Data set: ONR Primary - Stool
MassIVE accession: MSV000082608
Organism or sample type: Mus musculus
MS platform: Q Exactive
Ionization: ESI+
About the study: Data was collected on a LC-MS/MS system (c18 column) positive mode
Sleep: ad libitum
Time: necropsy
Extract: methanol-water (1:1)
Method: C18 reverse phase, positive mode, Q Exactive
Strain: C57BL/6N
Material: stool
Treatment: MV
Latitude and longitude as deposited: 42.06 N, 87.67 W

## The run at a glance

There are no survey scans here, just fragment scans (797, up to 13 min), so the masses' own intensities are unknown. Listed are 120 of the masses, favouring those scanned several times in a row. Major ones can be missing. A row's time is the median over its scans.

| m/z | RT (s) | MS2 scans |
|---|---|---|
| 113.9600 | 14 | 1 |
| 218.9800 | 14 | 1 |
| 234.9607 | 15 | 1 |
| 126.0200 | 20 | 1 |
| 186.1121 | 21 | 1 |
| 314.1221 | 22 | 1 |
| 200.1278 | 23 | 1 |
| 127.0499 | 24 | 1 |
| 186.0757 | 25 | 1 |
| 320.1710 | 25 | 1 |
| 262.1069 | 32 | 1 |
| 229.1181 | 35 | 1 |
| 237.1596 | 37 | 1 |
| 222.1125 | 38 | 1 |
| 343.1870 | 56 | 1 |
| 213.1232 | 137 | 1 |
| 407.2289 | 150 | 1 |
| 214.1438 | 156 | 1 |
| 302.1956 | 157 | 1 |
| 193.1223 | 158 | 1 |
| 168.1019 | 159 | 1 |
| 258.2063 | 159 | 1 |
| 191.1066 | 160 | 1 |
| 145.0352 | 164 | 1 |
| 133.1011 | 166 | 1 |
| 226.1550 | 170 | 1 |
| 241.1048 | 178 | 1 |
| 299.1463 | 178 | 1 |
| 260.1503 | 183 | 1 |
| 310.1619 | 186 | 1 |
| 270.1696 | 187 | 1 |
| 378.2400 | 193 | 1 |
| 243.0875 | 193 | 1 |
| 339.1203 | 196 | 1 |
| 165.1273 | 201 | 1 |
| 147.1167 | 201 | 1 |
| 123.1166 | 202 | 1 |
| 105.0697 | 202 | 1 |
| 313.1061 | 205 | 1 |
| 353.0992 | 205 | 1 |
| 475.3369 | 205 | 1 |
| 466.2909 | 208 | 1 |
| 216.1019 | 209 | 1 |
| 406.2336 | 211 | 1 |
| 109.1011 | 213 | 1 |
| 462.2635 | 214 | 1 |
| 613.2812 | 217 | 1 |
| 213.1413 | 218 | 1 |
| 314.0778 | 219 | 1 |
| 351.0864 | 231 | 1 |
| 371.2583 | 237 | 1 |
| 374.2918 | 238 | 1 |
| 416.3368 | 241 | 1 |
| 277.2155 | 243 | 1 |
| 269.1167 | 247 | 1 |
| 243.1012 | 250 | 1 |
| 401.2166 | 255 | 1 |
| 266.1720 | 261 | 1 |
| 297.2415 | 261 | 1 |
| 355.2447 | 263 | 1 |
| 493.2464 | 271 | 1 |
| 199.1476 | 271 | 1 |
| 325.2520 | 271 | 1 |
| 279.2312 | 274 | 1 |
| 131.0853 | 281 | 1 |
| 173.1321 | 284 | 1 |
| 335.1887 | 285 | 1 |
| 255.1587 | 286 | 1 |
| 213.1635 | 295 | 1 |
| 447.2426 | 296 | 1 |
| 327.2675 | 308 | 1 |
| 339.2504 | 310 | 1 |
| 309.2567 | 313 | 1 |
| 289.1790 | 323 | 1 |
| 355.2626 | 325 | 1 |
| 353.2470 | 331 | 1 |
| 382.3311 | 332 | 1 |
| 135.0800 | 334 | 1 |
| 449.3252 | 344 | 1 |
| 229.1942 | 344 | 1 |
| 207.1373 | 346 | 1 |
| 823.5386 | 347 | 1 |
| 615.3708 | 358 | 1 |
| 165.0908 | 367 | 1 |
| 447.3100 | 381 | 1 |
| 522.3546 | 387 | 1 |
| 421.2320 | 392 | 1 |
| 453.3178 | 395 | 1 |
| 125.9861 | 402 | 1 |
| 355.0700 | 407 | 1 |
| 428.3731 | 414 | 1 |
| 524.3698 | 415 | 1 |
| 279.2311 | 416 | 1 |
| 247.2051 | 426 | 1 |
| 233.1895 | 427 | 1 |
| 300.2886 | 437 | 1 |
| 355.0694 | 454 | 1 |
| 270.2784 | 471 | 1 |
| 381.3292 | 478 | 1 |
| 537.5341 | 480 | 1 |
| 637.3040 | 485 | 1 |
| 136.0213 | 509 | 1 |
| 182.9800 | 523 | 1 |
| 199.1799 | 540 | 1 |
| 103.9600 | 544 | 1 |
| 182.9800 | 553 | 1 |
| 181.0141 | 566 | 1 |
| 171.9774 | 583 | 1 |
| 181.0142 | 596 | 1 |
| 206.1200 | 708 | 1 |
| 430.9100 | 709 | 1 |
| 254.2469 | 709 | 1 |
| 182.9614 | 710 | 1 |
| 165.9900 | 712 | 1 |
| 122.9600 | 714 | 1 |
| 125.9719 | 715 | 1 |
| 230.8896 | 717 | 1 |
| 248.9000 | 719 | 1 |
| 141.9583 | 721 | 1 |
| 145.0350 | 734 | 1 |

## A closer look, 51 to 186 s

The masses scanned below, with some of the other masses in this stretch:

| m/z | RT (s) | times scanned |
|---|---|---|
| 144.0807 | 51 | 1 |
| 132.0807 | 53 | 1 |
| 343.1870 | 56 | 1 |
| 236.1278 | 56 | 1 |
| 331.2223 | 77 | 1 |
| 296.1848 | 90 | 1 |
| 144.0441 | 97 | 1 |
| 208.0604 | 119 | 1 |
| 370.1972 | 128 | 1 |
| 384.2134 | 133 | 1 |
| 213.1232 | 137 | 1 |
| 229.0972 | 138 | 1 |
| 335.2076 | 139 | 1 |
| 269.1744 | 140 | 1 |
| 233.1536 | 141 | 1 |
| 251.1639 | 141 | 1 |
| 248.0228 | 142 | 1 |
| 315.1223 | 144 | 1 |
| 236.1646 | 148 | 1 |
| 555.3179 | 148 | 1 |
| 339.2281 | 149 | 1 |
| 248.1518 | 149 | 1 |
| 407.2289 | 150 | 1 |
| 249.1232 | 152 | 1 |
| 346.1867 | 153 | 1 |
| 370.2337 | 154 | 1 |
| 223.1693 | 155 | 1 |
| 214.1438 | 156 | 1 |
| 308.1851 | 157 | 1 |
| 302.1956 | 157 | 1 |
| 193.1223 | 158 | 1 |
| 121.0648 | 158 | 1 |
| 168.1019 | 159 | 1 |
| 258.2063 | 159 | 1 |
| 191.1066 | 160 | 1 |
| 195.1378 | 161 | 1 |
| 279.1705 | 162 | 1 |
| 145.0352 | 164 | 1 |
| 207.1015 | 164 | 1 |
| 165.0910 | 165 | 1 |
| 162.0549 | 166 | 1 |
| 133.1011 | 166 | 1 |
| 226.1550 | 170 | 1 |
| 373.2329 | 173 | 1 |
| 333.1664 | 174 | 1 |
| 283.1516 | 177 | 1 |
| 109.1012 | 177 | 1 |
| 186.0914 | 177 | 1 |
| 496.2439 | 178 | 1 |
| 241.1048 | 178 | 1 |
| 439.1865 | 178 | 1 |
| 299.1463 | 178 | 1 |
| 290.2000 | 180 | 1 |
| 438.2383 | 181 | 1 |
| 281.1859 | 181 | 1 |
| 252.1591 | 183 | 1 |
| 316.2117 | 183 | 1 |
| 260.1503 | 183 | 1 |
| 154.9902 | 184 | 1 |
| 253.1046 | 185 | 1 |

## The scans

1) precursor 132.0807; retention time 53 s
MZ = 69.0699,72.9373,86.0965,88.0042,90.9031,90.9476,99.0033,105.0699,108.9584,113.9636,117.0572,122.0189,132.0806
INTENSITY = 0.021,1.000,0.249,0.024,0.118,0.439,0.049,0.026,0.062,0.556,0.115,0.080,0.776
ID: Tentative composition C9H10N+. Some main peaks are unassigned, so the spectrum may be mixed.

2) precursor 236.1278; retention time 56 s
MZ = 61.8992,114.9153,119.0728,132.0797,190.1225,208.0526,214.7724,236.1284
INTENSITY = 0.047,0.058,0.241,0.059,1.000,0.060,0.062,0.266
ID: Ion C13H18NO3+, likely [M+H]+ of C13H17NO3; structure open. Estimated probability 0.95. Class: Carboxylic acids and derivatives.
Candidates for C13H17NO3 [M+H]+, with the chance of each: CC(=O)C(C)NC(Cc1ccccc1)C(=O)O (in silico), p=19%; other, p=81%
Peak assignments: m/z 119.0728 C8H9N+•; m/z 132.0797 C9H10N+ loss of C4H8O3; m/z 190.1225 C12H16NO+ loss of CH2O2; m/z 236.1284 precursor

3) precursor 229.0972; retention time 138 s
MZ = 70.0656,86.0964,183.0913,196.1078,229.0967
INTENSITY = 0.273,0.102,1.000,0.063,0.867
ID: Tentative composition C13H13N2O2+. Estimated probability 0.76.
Candidates for C13H12N2O2 [M+H]+, with the chance of each: CC1=NC(C(=O)O)Cc2c1[nH]c1ccccc21, p=32%; other, p=68%
Peak assignments: m/z 70.0656 C4H8N+ loss of C9H5NO2; m/z 183.0913 C12H11N2+ loss of CH2O2; m/z 229.0967 precursor

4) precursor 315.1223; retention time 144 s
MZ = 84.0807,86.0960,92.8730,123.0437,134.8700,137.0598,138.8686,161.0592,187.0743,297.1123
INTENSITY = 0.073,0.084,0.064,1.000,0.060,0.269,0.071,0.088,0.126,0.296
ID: Ion C18H19O5+, likely [M+H]+ of C18H18O5; structure open. Estimated probability 0.74.
Peak assignments: m/z 123.0437 C7H7O2+ loss of C11H12O3; m/z 137.0598 C8H9O2+ loss of C10H10O3; m/z 161.0592 C10H9O2+ loss of C8H10O3; m/z 187.0743 C12H11O2+ loss of C6H8O3; m/z 297.1123 C18H17O4+ loss of H2O

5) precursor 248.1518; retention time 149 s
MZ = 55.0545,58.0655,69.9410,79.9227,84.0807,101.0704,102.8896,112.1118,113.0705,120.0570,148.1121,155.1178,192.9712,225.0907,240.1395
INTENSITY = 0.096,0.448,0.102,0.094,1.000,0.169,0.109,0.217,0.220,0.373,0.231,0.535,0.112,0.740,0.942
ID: By mass alone: 155.1178 C8H15N2O+, 113.0705 C5H9N2O+, 112.1118 C7H14N+, 101.0704 C4H9N2O+, 84.0807 C5H10N+, 58.0655 C3H8N+, 55.0545 C4H7+. No formula scored well. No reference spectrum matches.

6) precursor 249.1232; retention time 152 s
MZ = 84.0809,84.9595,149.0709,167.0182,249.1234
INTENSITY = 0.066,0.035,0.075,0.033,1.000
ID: Ion C13H17N2O3+, likely [M+H]+ of C13H16N2O3; structure open. Estimated probability 0.72.
Peak assignments: m/z 84.0809 C5H10N+ loss of C8H7NO3; m/z 149.0709 C8H9N2O+ loss of C5H8O2; m/z 249.1234 precursor

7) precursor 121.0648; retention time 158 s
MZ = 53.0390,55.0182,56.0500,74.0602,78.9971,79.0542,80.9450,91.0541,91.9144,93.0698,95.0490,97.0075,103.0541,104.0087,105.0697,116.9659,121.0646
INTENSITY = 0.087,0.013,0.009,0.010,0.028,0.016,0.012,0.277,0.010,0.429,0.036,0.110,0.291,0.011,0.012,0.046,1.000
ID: The ion is C8H9O+. Estimated probability 1.00.
Peak assignments: m/z 53.0390 C4H5+ loss of C4H4O; m/z 91.0541 C7H7+ loss of CH2O; m/z 93.0698 C7H9+ loss of CO; m/z 95.0490 C6H7O+ loss of C2H2; m/z 103.0541 C8H7+ loss of H2O; m/z 121.0646 precursor

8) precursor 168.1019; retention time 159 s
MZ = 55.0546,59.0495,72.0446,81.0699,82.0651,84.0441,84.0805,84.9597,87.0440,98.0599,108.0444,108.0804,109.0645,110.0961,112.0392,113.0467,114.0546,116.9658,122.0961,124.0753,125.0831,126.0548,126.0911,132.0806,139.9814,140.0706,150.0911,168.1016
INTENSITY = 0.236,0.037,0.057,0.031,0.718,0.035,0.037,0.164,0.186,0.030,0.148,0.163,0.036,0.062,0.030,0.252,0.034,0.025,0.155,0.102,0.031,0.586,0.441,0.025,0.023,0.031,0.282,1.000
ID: The ion is C9H14NO2+. Estimated probability 0.92.
Peak assignments: m/z 55.0546 C4H7+ loss of C5H7NO2; m/z 59.0495 C3H7O+ loss of C6H7NO; m/z 72.0446 C3H6NO+ loss of C6H8O; m/z 81.0699 C6H9+ loss of C3H5NO2; m/z 82.0651 C5H8N+ loss of C4H6O2; m/z 84.0441 C4H6NO+ loss of C5H8O; m/z 84.0805 C5H10N+ loss of C4H4O2; m/z 87.0440 C4H7O2+ loss of C5H7N; m/z 98.0599 C5H8NO+ loss of C4H6O; m/z 108.0444 C6H6NO+ loss of C3H8O; m/z 108.0804 C7H10N+ loss of C2H4O2; m/z 109.0645 C7H9O+ loss of C2H5NO; m/z 110.0961 C7H12N+ loss of C2H2O2; m/z 112.0392 C5H6NO2+ loss of C4H8; m/z 114.0546 C5H8NO2+ loss of C4H6; m/z 122.0961 C8H12N+ loss of CH2O2; m/z 124.0753 C7H10NO+ loss of C2H4O; m/z 126.0548 C6H8NO2+ loss of C3H6; m/z 126.0911 C7H12NO+ loss of C2H2O; m/z 140.0706 C7H10NO2+ loss of C2H4; m/z 150.0911 C9H12NO+ loss of H2O; m/z 168.1016 precursor

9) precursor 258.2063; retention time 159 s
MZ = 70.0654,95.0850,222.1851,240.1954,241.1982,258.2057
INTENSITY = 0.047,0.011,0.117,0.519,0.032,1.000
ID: Ion C14H28NO3+, likely [M+H]+ of C14H27NO3; structure open. Estimated probability 0.95.
Candidates for C14H27NO3 [M+H]+, with the chance of each: CC1NC(CCCCCCCC(=O)O)CCC1O, p=21%; other, p=79%
Peak assignments: m/z 70.0654 C4H8N+ loss of C10H20O3; m/z 222.1851 C14H24NO+ loss of 2 H2O; m/z 240.1954 C14H26NO2+ loss of H2O; m/z 258.2057 precursor

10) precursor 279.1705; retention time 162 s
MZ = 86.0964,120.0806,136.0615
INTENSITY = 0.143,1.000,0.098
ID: C15H22N2O3, seen as [M+H]+. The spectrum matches H-Phe-Leu-OH, O=C(NC(CC(C)C)C(=O)O)C(N)Cc1ccccc1 (MSI level 2). Alternative with the same formula: Phenylalanylisoleucine (CCC(C)C(NC(=O)C(N)Cc1ccccc1)C(=O)O).
Peak assignments: m/z 86.0964 C5H12N+ loss of C10H11NO3; m/z 120.0806 C8H10N+ loss of C7H13NO3

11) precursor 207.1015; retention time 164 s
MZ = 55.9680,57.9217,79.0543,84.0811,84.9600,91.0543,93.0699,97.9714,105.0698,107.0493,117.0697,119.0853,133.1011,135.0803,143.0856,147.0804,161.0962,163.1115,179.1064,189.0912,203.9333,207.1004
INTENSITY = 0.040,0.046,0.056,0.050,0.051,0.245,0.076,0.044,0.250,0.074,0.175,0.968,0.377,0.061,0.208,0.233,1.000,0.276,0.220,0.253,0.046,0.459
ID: The ion is C12H15O3+. Estimated probability 1.00.
Candidates for C12H14O3 [M+H]+, with the chance of each: 4-methyl-2-oxatricyclo[6.3.1.04,12]dodec-7-ene-3,9-dione, CC12CCC=C3C(=O)CCC(OC1=O)C32, p=8%; 3a,4,5,6,9,10-hexahydro-1H-benzo[d][1]benzofuran-2,8-dione, O=C1C=C2CCCC3OC(=O)CC23CC1, p=8%; CC12CCC(=O)C1C1(C=CC(=O)O1)CC2, p=6%; other, p=78%
Peak assignments: m/z 79.0543 C6H7+ loss of C6H8O3; m/z 91.0543 C7H7+ loss of C5H8O3; m/z 93.0699 C7H9+ loss of C5H6O3; m/z 105.0698 C8H9+ loss of C4H6O3; m/z 107.0493 C7H7O+ loss of C5H8O2; m/z 117.0697 C9H9+ loss of C3H6O3; m/z 119.0853 C9H11+ loss of C3H4O3; m/z 133.1011 C10H13+ loss of C2H2O3; m/z 135.0803 C9H11O+ loss of C3H4O2; m/z 143.0856 C11H11+ loss of CH2O2 + H2O; m/z 147.0804 C10H11O+ loss of C2H4O2; m/z 161.0962 C11H13O+ loss of CH2O2; m/z 163.1115 C11H15O+ loss of CO2; m/z 179.1064 C11H15O2+ loss of CO; m/z 189.0912 C12H13O2+ loss of H2O; m/z 207.1004 precursor

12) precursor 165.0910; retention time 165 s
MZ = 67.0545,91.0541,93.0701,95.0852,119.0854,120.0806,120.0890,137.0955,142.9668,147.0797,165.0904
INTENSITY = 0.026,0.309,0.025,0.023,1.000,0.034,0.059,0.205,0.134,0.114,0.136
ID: The ion is C10H13O2+. Estimated probability 1.00.
Peak assignments: m/z 91.0541 C7H7+ loss of C3H6O2; m/z 119.0854 C9H11+ loss of CH2O2; m/z 137.0955 C9H13O+ loss of CO; m/z 147.0797 C10H11O+ loss of H2O; m/z 165.0904 precursor

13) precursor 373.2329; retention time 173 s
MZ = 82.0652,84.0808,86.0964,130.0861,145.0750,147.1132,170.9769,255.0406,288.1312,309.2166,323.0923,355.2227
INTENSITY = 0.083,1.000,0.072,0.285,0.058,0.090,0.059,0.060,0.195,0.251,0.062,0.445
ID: Ion C18H33N2O6+, likely [M+H]+ of C18H32N2O6; structure open. Estimated probability 0.72. Class: Carboxylic acids and derivatives.
Peak assignments: m/z 82.0652 C5H8N+; m/z 84.0808 C5H10N+; m/z 86.0964 C5H12N+; m/z 130.0861 C6H12NO2+; m/z 145.0750 C9H9N2+; m/z 147.1132 C6H15N2O2+; m/z 288.1312 C12H20N2O6+•; m/z 309.2166 C17H29N2O3+ loss of CH2O2 + H2O; m/z 355.2227 C18H31N2O5+ loss of H2O

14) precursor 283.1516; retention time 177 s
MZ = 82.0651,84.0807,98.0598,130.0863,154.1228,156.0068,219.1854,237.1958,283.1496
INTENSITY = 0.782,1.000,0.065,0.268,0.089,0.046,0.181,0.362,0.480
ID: By mass alone: 154.1228 C9H16NO+, 130.0863 C6H12NO2+, 98.0598 C5H8NO+, 84.0807 C5H10N+, 82.0651 C5H8N+. No formula scored well. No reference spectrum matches.

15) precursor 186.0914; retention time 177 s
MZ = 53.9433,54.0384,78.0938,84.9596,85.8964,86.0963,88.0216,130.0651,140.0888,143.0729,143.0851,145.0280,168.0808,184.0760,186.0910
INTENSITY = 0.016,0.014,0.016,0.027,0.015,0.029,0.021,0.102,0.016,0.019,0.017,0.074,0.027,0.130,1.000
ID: Losses from the precursor: H2O to 168.0808, HNCO to 143.0851. By mass alone: 143.0851 C11H11+, 130.0651 C9H8N+. No formula scored well. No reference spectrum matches.

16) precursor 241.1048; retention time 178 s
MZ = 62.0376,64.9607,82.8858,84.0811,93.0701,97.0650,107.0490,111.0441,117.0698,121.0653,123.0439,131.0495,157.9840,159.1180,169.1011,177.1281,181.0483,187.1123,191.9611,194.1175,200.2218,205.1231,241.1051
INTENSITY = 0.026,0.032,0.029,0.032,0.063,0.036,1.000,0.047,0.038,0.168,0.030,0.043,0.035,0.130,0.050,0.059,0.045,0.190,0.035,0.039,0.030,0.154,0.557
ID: No formula scored well. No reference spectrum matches.

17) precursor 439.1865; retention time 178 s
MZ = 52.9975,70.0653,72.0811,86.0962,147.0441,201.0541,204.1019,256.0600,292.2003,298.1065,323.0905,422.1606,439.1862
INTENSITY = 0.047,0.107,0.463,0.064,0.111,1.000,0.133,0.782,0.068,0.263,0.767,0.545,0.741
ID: Ion C24H27N2O6+, likely [M+H]+ of C24H26N2O6; structure open. Estimated probability 0.85.
Peak assignments: m/z 70.0653 C4H8N+; m/z 72.0811 C4H10N+; m/z 86.0962 C5H12N+; m/z 147.0441 C9H7O2+; m/z 201.0541 C12H9O3+; m/z 204.1019 C12H14NO2+; m/z 256.0600 C14H10NO4+ loss of C10H17NO2; m/z 298.1065 C17H16NO4+ loss of C7H11NO2; m/z 323.0905 C19H15O5+ loss of C5H12N2O; m/z 422.1606 C24H24NO6+ loss of NH3; m/z 439.1862 precursor

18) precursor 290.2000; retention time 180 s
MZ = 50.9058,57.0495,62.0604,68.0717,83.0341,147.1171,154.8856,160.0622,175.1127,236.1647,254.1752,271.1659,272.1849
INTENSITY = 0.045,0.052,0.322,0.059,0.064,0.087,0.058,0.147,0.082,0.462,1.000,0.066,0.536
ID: By mass alone: 62.0604 C2H8NO+. No formula scored well. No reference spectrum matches.

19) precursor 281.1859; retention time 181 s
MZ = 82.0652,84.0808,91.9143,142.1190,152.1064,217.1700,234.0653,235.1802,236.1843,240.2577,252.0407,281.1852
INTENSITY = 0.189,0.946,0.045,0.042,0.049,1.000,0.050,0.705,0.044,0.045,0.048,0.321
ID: Tentative composition C15H25N2O3+. Estimated probability 0.62.
Peak assignments: m/z 82.0652 C5H8N+ loss of C10H17NO3; m/z 84.0808 C5H10N+ loss of C10H15NO3; m/z 152.1064 C9H14NO+ loss of C6H11NO2; m/z 217.1700 C14H21N2+ loss of CH2O2 + H2O; m/z 235.1802 C14H23N2O+ loss of CH2O2; m/z 281.1852 precursor

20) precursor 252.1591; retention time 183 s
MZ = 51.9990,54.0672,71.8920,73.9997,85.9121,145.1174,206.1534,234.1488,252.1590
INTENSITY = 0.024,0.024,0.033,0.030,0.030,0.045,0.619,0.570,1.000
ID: The ion is C14H22NO3+. Estimated probability 0.98.
Candidates for C14H21NO3 [M+H]+, with the chance of each: CCN1C(=O)C2C3CC4C(OC1(C(C)C)C42)C3O, p=9%; CCCCN1CCC2C=CCC(C(=O)O)C2C1=O, p=4%; O=C(O)C1CCC1C(=O)N1CC2CCCCC2C1, p=4%; other, p=83%
Peak assignments: m/z 206.1534 C13H20NO+ loss of CH2O2; m/z 234.1488 C14H20NO2+ loss of H2O; m/z 252.1590 precursor

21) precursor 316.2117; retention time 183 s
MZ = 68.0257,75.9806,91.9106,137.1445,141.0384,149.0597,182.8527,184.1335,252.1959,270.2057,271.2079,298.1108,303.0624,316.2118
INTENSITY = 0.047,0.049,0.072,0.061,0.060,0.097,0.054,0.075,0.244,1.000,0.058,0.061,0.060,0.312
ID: Ion C16H30NO5+, likely [M+H]+ of C16H29NO5; structure open. Estimated probability 0.89. Class: Carboxylic acids and derivatives.
Peak assignments: m/z 149.0597 C9H9O2+; m/z 184.1335 C10H18NO2+ loss of C6H12O3; m/z 252.1959 C15H26NO2+ loss of CH2O2 + H2O; m/z 270.2057 C15H28NO3+ loss of CH2O2; m/z 316.2118 precursor

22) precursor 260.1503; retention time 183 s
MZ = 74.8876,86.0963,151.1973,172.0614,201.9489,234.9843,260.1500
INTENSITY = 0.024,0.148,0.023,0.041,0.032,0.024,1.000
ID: By mass alone: 172.0614 C8H6N5+, 86.0963 C5H12N+. Formula candidates: C13H18N5O+, score 0.16. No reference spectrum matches.

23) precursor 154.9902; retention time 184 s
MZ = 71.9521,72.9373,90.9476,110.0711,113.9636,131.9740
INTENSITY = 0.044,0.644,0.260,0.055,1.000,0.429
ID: Reads as inorganic or metal-containing ion. Estimated probability 0.80.

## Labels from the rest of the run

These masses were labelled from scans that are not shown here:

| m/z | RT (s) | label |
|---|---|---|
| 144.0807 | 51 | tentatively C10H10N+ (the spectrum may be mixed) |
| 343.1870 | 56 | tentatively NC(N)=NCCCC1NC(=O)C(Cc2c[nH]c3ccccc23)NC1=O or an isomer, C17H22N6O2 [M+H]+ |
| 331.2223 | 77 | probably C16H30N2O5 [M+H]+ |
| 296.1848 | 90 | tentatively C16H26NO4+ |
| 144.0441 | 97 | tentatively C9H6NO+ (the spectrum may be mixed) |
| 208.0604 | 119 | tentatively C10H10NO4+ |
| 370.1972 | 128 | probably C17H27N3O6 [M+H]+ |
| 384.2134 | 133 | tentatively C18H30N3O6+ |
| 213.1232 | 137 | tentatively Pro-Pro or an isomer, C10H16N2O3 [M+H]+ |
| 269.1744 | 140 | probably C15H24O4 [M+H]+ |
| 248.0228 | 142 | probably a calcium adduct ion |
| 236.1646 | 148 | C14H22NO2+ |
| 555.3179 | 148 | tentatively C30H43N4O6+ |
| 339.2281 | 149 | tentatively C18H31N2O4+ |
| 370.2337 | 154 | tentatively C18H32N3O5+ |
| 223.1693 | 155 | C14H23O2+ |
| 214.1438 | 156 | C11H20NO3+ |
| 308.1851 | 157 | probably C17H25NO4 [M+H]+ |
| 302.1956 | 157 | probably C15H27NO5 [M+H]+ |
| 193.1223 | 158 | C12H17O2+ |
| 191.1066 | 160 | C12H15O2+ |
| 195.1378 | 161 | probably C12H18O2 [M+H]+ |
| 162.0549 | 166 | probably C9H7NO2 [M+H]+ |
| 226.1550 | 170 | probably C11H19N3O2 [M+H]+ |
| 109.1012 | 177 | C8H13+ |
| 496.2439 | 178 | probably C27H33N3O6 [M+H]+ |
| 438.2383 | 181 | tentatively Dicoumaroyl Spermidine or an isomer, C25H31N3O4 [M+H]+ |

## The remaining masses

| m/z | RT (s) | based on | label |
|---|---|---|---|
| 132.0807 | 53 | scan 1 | tentatively C9H10N+ (the spectrum may be mixed) |
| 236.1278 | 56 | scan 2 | probably C13H17NO3 [M+H]+ |
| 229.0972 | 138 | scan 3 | tentatively C13H13N2O2+ |
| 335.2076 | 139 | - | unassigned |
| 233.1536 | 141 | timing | probably [M+H-2H2O]+ of the molecule that gives 269.1744 (C15H24O4) |
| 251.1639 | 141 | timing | probably [M+H-H2O]+ of the molecule that gives 269.1744 (C15H24O4) |
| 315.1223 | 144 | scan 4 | probably C18H18O5 [M+H]+ |
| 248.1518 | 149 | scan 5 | unassigned |
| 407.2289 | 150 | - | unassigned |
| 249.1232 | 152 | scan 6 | probably C13H16N2O3 [M+H]+ |
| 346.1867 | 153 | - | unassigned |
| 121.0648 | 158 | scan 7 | C8H9O+ |
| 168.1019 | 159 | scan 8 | C9H14NO2+ |
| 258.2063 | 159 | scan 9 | probably C14H27NO3 [M+H]+ |
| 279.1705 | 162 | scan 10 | putatively H-Phe-Leu-OH or an isomer, C15H22N2O3 [M+H]+ |
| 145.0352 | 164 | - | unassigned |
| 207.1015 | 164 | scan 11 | C12H15O3+ |
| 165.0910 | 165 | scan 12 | C10H13O2+ |
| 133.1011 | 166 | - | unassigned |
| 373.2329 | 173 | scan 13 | probably C18H32N2O6 [M+H]+ |
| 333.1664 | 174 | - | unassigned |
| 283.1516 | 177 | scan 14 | unassigned |
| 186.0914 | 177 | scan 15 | unassigned |
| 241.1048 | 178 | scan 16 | unassigned |
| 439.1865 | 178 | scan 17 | probably C24H26N2O6 [M+H]+ |
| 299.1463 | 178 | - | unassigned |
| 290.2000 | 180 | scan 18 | unassigned |
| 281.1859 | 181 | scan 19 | tentatively C15H25N2O3+ |
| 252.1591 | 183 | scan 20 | C14H22NO3+ |
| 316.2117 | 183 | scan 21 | probably C16H29NO5 [M+H]+ |
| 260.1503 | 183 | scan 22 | unassigned |
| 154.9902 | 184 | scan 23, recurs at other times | probably an inorganic or metal-containing ion (perhaps background, or a peak's tail) |
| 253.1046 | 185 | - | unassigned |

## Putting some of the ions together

- At 140 s, 3 masses probably come from one molecule, C15H24O4: 269.1744 [M+H]+, 251.1639 [M+H-H2O]+ and 233.1536 [M+H-2H2O]+.